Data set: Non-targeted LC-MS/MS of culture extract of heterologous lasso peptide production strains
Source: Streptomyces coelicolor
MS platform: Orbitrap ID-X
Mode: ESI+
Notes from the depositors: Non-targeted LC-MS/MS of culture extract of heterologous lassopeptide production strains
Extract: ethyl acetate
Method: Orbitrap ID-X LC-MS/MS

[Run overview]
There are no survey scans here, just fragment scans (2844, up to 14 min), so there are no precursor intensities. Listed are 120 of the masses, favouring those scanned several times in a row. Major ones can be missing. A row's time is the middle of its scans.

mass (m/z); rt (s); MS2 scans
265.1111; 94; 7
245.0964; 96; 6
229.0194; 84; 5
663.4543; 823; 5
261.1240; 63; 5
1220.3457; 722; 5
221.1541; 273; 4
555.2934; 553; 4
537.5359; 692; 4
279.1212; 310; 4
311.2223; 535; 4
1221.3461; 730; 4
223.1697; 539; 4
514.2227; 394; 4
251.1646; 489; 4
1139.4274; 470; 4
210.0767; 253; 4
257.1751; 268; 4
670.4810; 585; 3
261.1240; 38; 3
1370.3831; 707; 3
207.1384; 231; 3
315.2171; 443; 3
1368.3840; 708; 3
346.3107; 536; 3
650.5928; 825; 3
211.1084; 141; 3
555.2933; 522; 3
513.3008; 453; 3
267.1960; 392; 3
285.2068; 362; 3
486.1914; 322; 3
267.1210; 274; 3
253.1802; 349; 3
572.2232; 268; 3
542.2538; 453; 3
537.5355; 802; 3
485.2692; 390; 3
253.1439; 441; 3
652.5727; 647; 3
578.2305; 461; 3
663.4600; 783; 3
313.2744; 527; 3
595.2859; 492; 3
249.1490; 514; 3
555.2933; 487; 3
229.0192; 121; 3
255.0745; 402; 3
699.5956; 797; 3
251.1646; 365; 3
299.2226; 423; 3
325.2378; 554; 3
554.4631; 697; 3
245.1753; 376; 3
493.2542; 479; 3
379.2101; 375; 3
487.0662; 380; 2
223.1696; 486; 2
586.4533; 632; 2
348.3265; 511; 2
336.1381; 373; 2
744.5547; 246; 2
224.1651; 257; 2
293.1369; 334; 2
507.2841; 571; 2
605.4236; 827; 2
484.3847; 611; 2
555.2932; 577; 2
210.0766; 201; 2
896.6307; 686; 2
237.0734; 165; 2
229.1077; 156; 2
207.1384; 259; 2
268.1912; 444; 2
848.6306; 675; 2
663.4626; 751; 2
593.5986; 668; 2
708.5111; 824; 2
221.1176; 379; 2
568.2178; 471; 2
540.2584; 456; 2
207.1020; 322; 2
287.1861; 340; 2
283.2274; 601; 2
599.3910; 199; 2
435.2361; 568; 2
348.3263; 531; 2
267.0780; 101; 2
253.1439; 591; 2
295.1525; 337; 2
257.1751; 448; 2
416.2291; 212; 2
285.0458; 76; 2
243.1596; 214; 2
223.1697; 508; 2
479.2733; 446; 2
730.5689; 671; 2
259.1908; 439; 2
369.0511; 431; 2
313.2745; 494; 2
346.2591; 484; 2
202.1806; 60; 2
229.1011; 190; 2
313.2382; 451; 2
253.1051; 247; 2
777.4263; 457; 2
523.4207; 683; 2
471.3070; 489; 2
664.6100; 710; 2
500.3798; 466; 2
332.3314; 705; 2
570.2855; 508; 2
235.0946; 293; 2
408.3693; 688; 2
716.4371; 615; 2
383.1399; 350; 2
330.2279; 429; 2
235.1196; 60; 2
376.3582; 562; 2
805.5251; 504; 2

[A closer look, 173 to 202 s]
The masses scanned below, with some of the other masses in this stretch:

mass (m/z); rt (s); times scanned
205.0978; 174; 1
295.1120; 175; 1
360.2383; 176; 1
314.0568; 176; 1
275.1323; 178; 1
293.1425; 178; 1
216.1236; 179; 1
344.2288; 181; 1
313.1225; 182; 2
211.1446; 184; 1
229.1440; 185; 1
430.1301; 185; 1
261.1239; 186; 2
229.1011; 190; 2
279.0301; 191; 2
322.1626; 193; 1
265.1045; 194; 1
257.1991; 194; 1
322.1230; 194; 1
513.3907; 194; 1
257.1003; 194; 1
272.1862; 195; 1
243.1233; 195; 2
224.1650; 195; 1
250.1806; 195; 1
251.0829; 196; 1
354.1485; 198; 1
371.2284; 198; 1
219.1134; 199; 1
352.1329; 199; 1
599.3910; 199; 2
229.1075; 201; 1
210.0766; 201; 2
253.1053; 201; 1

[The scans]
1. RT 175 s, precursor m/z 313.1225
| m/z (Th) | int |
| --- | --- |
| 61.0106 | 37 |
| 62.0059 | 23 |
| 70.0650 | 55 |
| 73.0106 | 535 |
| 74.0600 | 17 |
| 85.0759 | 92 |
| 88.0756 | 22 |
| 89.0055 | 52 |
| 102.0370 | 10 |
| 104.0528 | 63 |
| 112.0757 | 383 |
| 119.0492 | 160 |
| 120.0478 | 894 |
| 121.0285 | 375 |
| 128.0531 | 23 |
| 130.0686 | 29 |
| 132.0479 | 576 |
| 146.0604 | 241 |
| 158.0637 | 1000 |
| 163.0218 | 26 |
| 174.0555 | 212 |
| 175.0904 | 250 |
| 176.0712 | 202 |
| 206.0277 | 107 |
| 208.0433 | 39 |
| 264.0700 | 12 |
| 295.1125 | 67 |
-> Likely formula C14H20N2O4S ([M+H]+, ion C14H21N2O4S+).
Fragment ions:
- 176.0712 C10H10NO2+ (loss of C4H11NO2S)
- 175.0904 C7H15N2OS+ (loss of C7H6O3)
- 174.0555 C10H8NO2+
- 158.0637 C7H12NOS+ (loss of C7H9NO3)
- 146.0604 C9H8NO+ (loss of C5H13NO3S)
- 132.0479 C5H10NOS+ (loss of C9H11NO3)
- 121.0285 C7H5O2+ (loss of C7H16N2O2S)
- 120.0478 C4H10NOS+ (loss of C10H11NO3)
- 119.0492 C8H7O+ (loss of C6H14N2O3S)
- 112.0757 C6H10NO+
- 104.0528 C4H10NS+
- 89.0055 C3H5OS+
- 85.0759 C4H9N2+
- 73.0106 C3H5S+
- 70.0650 C4H8N+

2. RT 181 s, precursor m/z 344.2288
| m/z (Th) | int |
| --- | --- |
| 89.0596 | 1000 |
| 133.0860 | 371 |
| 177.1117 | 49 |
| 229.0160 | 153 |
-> Best structure, with high confidence: heptaethylene glycol, OCCOCCOCCOCCOCCOCCOCCO (C14H30O8, [M+NH4]+).
Possible structures for C14H30O8 [M+NH4]+ (probability):
- heptaethylene glycol, OCCOCCOCCOCCOCCOCCOCCO, p=97%
- other, p=3%
Fragment ions:
- 177.1117 C8H17O4+ (*CCOCCOCCOCCO)
- 133.0860 C6H13O3+ (*CCOCCOCCO)
- 89.0596 C4H9O2+ (*CCOCCO)

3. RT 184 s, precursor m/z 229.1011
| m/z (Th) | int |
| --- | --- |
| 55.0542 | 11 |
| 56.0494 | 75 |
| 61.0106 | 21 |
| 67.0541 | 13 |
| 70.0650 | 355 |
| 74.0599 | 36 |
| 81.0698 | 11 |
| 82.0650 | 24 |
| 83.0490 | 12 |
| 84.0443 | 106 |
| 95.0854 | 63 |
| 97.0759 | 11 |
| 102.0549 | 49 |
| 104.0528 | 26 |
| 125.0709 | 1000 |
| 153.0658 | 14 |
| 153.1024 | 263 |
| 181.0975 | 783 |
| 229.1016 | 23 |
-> [M+H]+ of C10H16N2O2S; a weak lead is cyclo(methionylpropyl), CSCCC1NC(=O)C2CCCN2C1=O or something close to it.
Fragment ions:
- 229.1016 C10H17N2O2S+ (precursor)
- 181.0975 C9H13N2O2+ (loss of CH4S)
- 153.1024 C8H13N2O+ (loss of C2H4OS)
- 125.0709 C6H9N2O+ (loss of C4H8OS)
- 102.0549 C4H8NO2+ (loss of C6H9NS)
- 95.0854 C7H11+ (loss of C3H6N2O2S)
- 84.0443 C4H6NO+ (loss of C6H11NOS)
- 70.0650 C4H8N+ (loss of C6H9NO2S)
- 56.0494 C3H6N+ (loss of C7H11NO2S)

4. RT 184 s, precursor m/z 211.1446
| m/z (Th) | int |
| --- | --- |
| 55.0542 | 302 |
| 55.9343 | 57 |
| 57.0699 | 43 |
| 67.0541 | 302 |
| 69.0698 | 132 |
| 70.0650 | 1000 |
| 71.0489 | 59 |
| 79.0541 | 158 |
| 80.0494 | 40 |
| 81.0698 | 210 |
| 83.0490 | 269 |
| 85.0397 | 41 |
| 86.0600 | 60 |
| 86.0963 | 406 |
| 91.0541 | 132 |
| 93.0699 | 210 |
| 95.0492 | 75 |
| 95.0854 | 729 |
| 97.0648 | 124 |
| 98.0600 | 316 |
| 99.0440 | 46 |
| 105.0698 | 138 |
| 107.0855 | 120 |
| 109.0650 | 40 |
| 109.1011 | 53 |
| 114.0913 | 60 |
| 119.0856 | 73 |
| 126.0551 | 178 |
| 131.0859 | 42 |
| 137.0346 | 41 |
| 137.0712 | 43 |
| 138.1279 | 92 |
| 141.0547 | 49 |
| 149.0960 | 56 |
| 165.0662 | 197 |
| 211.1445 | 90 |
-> Best ion formula, uncertain: C11H19N2O2+.
Fragment ions:
- 211.1445 C11H19N2O2+ (precursor)
- 149.0960 C10H13O+ (loss of CH6N2O)
- 138.1279 C9H16N+ (loss of C2H3NO2)
- 137.0712 C7H9N2O+ (loss of C4H10O)
- 131.0859 C10H11+
- 126.0551 C6H8NO2+ (loss of C5H11N)
- 119.0856 C9H11+ (loss of C2H8N2O2)
- 114.0913 C6H12NO+ (loss of C5H7NO)
- 109.1011 C8H13+ (loss of C3H6N2O2)
- 107.0855 C8H11+ (loss of C3H8N2O2)
- 105.0698 C8H9+ (loss of C3H10N2O2)
- 99.0440 C5H7O2+ (loss of C6H12N2)
- 98.0600 C5H8NO+ (loss of C6H11NO)
- 97.0648 C6H9O+ (loss of C5H10N2O)
- 95.0854 C7H11+ (loss of C4H8N2O2)
- 95.0492 C6H7O+ (loss of C5H12N2O)
- 93.0699 C7H9+ (loss of C4H10N2O2)
- 91.0541 C7H7+ (loss of C4H12N2O2)
- 86.0963 C5H12N+ (loss of C6H7NO2)
- 86.0600 C4H8NO+ (loss of C7H11NO)
- 85.0397 C3H5N2O+ (loss of C8H14O)
- 83.0490 C5H7O+ (loss of C6H12N2O)
- 81.0698 C6H9+ (loss of C5H10N2O2)
- 80.0494 C5H6N+ (loss of C6H13NO2)
- 79.0541 C6H7+ (loss of C5H12N2O2)
- 71.0489 C4H7O+ (loss of C7H12N2O)
- 70.0650 C4H8N+ (loss of C7H11NO2)
- 69.0698 C5H9+ (loss of C6H10N2O2)
- 67.0541 C5H7+ (loss of C6H12N2O2)
- 57.0699 C4H9+ (loss of C7H10N2O2)
- 55.0542 C4H7+ (loss of C7H12N2O2)

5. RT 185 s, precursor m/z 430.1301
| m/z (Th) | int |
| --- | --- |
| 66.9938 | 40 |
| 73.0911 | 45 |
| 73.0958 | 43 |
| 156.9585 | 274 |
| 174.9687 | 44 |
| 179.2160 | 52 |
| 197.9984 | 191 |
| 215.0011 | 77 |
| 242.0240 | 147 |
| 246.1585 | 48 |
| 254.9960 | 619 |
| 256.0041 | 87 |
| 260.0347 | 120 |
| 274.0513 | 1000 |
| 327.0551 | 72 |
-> Formula candidates: C20H25NNaO6S+ 0.34.

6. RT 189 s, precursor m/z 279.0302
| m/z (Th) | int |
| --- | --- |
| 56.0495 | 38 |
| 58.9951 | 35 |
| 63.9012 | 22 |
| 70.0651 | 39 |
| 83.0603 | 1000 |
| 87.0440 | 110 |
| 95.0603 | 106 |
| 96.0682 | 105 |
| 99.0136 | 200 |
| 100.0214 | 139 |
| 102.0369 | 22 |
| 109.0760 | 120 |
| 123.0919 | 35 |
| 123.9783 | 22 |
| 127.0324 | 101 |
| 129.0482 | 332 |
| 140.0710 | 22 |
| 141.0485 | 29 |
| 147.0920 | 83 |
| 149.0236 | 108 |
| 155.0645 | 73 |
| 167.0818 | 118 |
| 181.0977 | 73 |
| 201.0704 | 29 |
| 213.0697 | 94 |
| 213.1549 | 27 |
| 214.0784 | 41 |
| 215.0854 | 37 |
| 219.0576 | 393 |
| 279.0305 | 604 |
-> No annotation.

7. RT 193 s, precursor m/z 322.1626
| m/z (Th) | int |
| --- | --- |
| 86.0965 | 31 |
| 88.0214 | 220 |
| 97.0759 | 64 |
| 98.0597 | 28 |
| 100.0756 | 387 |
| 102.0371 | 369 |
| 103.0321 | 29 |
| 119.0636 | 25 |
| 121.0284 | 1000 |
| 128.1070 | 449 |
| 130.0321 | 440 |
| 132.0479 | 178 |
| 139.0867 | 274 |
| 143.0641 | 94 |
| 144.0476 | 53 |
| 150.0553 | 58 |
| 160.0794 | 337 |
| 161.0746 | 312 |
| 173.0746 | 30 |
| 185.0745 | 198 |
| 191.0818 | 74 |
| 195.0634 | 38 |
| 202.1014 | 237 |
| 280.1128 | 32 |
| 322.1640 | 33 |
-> By mass alone: 139.0867 C7H11N2O+, 128.1070 C7H14NO+, 100.0756 C5H10NO+, 97.0759 C5H9N2+.

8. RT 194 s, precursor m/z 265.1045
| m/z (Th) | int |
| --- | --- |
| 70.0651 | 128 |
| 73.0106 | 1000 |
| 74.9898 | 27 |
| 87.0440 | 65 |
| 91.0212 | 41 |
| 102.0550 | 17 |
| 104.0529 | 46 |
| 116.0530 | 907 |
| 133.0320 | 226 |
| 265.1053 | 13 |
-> Formula candidates: C10H21N2O2S2+ 0.88. If right, neutral C10H20N2O2S2, [M+H]+. Under C10H21N2O2S2+: peaks explained: 133.0320 C5H9O2S+, 116.0530 C5H10NS+, 104.0529 C4H10NS+, 91.0212 C3H7OS+, 87.0440 C4H7O2+, 73.0106 C3H5S+, 70.0651 C4H8N+.

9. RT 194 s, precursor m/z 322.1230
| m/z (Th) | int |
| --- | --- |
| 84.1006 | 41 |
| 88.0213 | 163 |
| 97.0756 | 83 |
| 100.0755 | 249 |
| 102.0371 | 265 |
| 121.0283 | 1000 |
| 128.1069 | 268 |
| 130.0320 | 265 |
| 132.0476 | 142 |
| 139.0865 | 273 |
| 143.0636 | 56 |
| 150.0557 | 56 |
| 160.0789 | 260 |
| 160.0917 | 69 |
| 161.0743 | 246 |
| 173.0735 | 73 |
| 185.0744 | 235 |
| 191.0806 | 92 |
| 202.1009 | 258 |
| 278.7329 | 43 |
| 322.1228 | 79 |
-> Formula candidates: C15H20N3O3S+ 0.76. If right, neutral C15H19N3O3S, [M+H]+. Under C15H20N3O3S+: fragments: 202.1009 C8H16N3OS+, 191.0806 C10H11N2O2+, 185.0744 C8H13N2OS+, 173.0735 C7H13N2OS+, 161.0743 C6H13N2OS+, 160.0789 C7H14NOS+, 150.0557 C8H8NO2+, 143.0636 C6H11N2S+, 139.0865 C7H11N2O+, 132.0476 C5H10NOS+, 130.0320 C5H8NOS+, 128.1069 C7H14NO+, 121.0283 C7H5O2+, 102.0371 C4H8NS+, 100.0755 C5H10NO+, 97.0756 C5H9N2+, 88.0213 C3H6NS+.

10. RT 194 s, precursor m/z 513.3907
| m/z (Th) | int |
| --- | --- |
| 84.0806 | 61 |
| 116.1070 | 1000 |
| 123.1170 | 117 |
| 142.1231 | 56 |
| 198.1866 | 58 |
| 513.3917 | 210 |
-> Composition C28H53N2O6+; not identified further.
Fragment ions:
- 513.3917 C28H53N2O6+ (precursor)
- 142.1231 C8H16NO+
- 123.1170 C9H15+
- 116.1070 C6H14NO+
- 84.0806 C5H10N+

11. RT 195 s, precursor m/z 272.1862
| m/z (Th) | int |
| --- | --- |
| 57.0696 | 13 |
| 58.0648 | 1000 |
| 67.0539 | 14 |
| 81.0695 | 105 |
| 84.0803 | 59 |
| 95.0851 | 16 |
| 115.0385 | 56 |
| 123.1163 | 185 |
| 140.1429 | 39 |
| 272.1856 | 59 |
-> Composition C14H26NO4+; not identified further. Likely class: Fatty Acyls.
Fragment ions:
- 272.1856 C14H26NO4+ (precursor)
- 123.1163 C9H15+ (loss of C5H11NO4)
- 115.0385 C5H7O3+ (loss of C9H19NO)
- 84.0803 C5H10N+ (loss of C9H16O4)
- 81.0695 C6H9+ (loss of C8H17NO4)
- 58.0648 C3H8N+

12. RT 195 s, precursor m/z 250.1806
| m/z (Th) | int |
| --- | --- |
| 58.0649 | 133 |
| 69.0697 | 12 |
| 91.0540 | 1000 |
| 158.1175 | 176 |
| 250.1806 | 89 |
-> Likely formula C15H24NO2 ([M]+, ion C15H24NO2+). Likely class: Benzene and substituted derivatives.
Possible structures for C15H24NO2 [M]+ (probability):
- C[N+](C)(CCCCCC(=O)O)Cc1ccccc1 (in silico), p=23%
- other, p=77%
Fragment ions:
- 250.1806 C15H24NO2+ (precursor)
- 158.1175 C8H16NO2+ (loss of C7H8)
- 91.0540 C7H7+ (loss of C8H17NO2)
- 58.0649 C3H8N+ (loss of C12H16O2)

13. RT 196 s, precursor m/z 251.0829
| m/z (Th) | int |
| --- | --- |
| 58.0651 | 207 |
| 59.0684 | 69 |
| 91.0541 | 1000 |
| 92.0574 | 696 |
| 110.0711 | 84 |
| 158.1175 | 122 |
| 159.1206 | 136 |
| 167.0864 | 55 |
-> [M+Na]+ of C10H16N2O2S; a weak lead is cyclo(methionylpropyl), CSCCC1NC(=O)C2CCCN2C1=O or something close to it. This ion alone may not settle the call.
Fragment ions:
- 167.0864 C8H16NaS+ (loss of C2N2O2)
- 158.1175 C8H16NO2+ (loss of C2NNaS)
- 91.0541 C7H7+ (loss of C3H9N2NaO2S)
- 58.0651 C3H8N+ (loss of C7H8NNaO2S)

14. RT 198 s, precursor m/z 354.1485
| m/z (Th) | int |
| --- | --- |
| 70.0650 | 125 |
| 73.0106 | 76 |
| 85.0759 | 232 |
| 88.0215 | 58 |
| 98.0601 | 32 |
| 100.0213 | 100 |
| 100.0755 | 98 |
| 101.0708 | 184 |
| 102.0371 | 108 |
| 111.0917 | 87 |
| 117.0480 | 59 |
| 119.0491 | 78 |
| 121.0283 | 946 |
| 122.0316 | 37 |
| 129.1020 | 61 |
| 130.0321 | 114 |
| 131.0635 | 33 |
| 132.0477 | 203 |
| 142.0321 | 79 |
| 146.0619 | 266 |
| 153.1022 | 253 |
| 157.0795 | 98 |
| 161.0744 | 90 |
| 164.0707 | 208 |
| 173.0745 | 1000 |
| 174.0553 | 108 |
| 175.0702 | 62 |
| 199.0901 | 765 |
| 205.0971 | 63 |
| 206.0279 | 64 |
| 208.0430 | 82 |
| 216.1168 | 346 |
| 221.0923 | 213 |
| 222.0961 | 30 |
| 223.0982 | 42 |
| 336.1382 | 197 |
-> Likely formula C16H23N3O4S ([M+H]+, ion C16H24N3O4S+).
Fragment ions:
- 336.1382 C16H22N3O3S+ (loss of H2O)
- 221.0923 C11H13N2O3+ (loss of C5H11NOS)
- 216.1168 C9H18N3OS+ (loss of C7H6O3)
- 208.0430 C10H10NO2S+ (loss of C6H14N2O2)
- 205.0971 C11H13N2O2+ (loss of C5H11NO2S)
- 199.0901 C9H15N2OS+ (loss of C7H9NO3)
- 175.0702 C6H11N2O4+ (loss of C10H13NS)
- 174.0553 C10H8NO2+ (loss of C6H16N2O2S)
- 173.0745 C7H13N2OS+ (loss of C9H11NO3)
- 164.0707 C9H10NO2+ (loss of C7H14N2O2S)
- 161.0744 C6H13N2OS+ (loss of C10H11NO3)
- 157.0795 C7H13N2S+ (loss of C9H11NO4)
- 153.1022 C8H13N2O+
- 142.0321 C6H8NOS+
- 132.0477 C5H10NOS+
- 130.0321 C5H8NOS+
- 129.1020 C6H13N2O+
- 121.0283 C7H5O2+
- 119.0491 C8H7O+
- 117.0480 C4H9N2S+
- 111.0917 C6H11N2+
- 102.0371 C4H8NS+
- 101.0708 C4H9N2O+
- 100.0755 C5H10NO+
- 100.0213 C4H6NS+
- 88.0215 C3H6NS+
- 85.0759 C4H9N2+
- 73.0106 C3H5S+
- 70.0650 C4H8N+

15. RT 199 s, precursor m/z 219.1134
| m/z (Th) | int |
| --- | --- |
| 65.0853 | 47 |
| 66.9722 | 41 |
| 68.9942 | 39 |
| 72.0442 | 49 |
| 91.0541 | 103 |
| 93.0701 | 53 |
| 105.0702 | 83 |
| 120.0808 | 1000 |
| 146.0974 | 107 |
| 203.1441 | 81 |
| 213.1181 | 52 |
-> Composition C12H15N2O2+; not identified further. Likely class: Carboxylic acids and derivatives.
Possible structures for C12H14N2O2 [M+H]+ (probability):
- Cyclo(L-Phe-Ala), CC1NC(=O)C(Cc2ccccc2)NC1=O, p=46%
- other, p=54%
Fragment ions:
- 120.0808 C8H10N+ (loss of C4H5NO2)
- 105.0702 C8H9+ (loss of C4H6N2O2)
- 93.0701 C7H9+ (loss of C5H6N2O2)
- 91.0541 C7H7+ (loss of C5H8N2O2)
- 72.0442 C3H6NO+ (loss of C9H9NO)

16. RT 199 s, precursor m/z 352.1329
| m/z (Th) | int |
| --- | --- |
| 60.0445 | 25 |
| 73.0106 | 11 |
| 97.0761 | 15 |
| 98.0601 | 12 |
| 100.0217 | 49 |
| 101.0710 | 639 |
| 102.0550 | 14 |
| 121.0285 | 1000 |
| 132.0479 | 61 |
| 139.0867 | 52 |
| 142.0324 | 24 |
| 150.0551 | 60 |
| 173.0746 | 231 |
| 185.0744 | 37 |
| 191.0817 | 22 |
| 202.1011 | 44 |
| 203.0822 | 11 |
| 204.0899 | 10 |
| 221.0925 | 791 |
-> Best ion formula, uncertain: C16H22N3O4S+.
Possible structures for C16H18N2O4S [M+NH4]+ (probability):
- Sulfaproxyline, CC(C)Oc1ccc(C(=O)NS(=O)(=O)c2ccc(N)cc2)cc1, p=22%
- other, p=78%
Fragment ions:
- 221.0925 C11H13N2O3+ (loss of C5H9NOS)
- 202.1011 C8H16N3OS+ (loss of C8H6O3)
- 173.0746 C7H13N2OS+ (loss of C9H9NO3)
- 150.0551 C8H8NO2+
- 139.0867 C7H11N2O+
- 132.0479 C5H10NOS+
- 121.0285 C7H5O2+
- 101.0710 C4H9N2O+
- 100.0217 C4H6NS+

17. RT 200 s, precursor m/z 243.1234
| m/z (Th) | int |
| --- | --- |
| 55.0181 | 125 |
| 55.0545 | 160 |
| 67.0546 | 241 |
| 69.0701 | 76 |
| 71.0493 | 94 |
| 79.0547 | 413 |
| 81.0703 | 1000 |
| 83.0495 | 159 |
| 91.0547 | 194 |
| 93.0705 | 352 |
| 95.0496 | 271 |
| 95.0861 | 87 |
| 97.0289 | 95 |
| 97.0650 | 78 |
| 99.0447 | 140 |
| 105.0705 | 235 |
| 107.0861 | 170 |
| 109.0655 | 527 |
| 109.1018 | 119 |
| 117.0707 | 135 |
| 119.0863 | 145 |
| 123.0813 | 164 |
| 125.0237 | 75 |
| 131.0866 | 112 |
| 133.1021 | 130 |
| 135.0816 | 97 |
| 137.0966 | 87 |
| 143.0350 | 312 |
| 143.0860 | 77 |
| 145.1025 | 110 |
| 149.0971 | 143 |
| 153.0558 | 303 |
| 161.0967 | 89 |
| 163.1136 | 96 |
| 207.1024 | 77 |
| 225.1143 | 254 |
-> Likely formula C12H18O5 ([M+H]+, ion C12H19O5+).
Fragment ions:
- 161.0967 C11H13O+
- 143.0860 C11H11+
- 137.0966 C9H13O+ (loss of C3H6O4)
- 125.0237 C6H5O3+ (loss of C6H14O2)
- 123.0813 C8H11O+ (loss of C4H8O4)
- 119.0863 C9H11+ (loss of C3H8O5)
- 117.0707 C9H9+
- 109.1018 C8H13+ (loss of C4H6O5)
- 109.0655 C7H9O+ (loss of C5H10O4)
- 107.0861 C8H11+ (loss of C4H8O5)
- 105.0705 C8H9+ (loss of C4H10O5)
- 99.0447 C5H7O2+ (loss of C7H12O3)
- 97.0650 C6H9O+ (loss of C6H10O4)
- 97.0289 C5H5O2+ (loss of C7H14O3)
- 95.0861 C7H11+ (loss of C5H8O5)
- 95.0496 C6H7O+ (loss of C6H12O4)
- 93.0705 C7H9+ (loss of C5H10O5)
- 91.0547 C7H7+ (loss of C5H12O5)
- 83.0495 C5H7O+ (loss of C7H12O4)
- 81.0703 C6H9+ (loss of C6H10O5)
- 79.0547 C6H7+ (loss of C6H12O5)
- 71.0493 C4H7O+ (loss of C8H12O4)
- 69.0701 C5H9+ (loss of C7H10O5)
- 67.0546 C5H7+ (loss of C7H12O5)
- 55.0545 C4H7+ (loss of C8H12O5)
- 55.0181 C3H3O+ (loss of C9H16O4)

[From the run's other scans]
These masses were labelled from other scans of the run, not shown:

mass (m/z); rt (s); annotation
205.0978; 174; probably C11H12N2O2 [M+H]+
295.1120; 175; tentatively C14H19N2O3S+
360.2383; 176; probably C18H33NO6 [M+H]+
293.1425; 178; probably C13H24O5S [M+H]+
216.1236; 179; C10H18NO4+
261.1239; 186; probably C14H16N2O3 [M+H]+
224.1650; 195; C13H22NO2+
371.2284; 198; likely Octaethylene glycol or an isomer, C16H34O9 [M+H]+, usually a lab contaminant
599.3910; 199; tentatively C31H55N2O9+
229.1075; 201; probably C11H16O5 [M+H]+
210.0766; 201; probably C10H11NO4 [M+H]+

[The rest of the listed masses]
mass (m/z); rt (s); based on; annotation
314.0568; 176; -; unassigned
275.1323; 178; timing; probably [M+H-H2O]+ of the molecule that gives 293.1425 (C13H24O5S)
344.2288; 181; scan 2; heptaethylene glycol, C14H30O8 [M+NH4]+, usually a lab contaminant
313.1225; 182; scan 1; probably C14H20N2O4S [M+H]+
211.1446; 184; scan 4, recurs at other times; tentatively C11H19N2O2+ (perhaps background, or a peak's tail)
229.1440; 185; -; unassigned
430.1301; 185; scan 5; unassigned
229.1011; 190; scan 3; tentatively cyclo(methionylpropyl) or an isomer, C10H16N2O2S [M+H]+
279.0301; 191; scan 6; unassigned
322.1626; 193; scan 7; unassigned
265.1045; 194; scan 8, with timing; probably [M+Na]+ of the molecule that gives 243.1233 (C12H18O5)
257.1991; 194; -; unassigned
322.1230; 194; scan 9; unassigned
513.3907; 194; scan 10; C28H53N2O6+
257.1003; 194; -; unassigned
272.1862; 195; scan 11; C14H26NO4+
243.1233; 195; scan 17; probably C12H18O5 [M+H]+
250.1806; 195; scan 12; probably C15H24NO2 [M]+
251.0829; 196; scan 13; tentatively cyclo(methionylpropyl) or an isomer, C10H16N2O2S [M+Na]+
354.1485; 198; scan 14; probably C16H23N3O4S [M+H]+
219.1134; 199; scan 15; C12H15N2O2+
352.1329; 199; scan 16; tentatively C16H22N3O4S+
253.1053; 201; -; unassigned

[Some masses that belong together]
- At 178 s, 2 masses probably come from one molecule, C13H24O5S: 293.1425 [M+H]+ and 275.1323 [M+H-H2O]+.
- At 195 s, 2 masses probably come from one molecule, C12H18O5: 243.1233 [M+H]+ and 265.1045 [M+Na]+.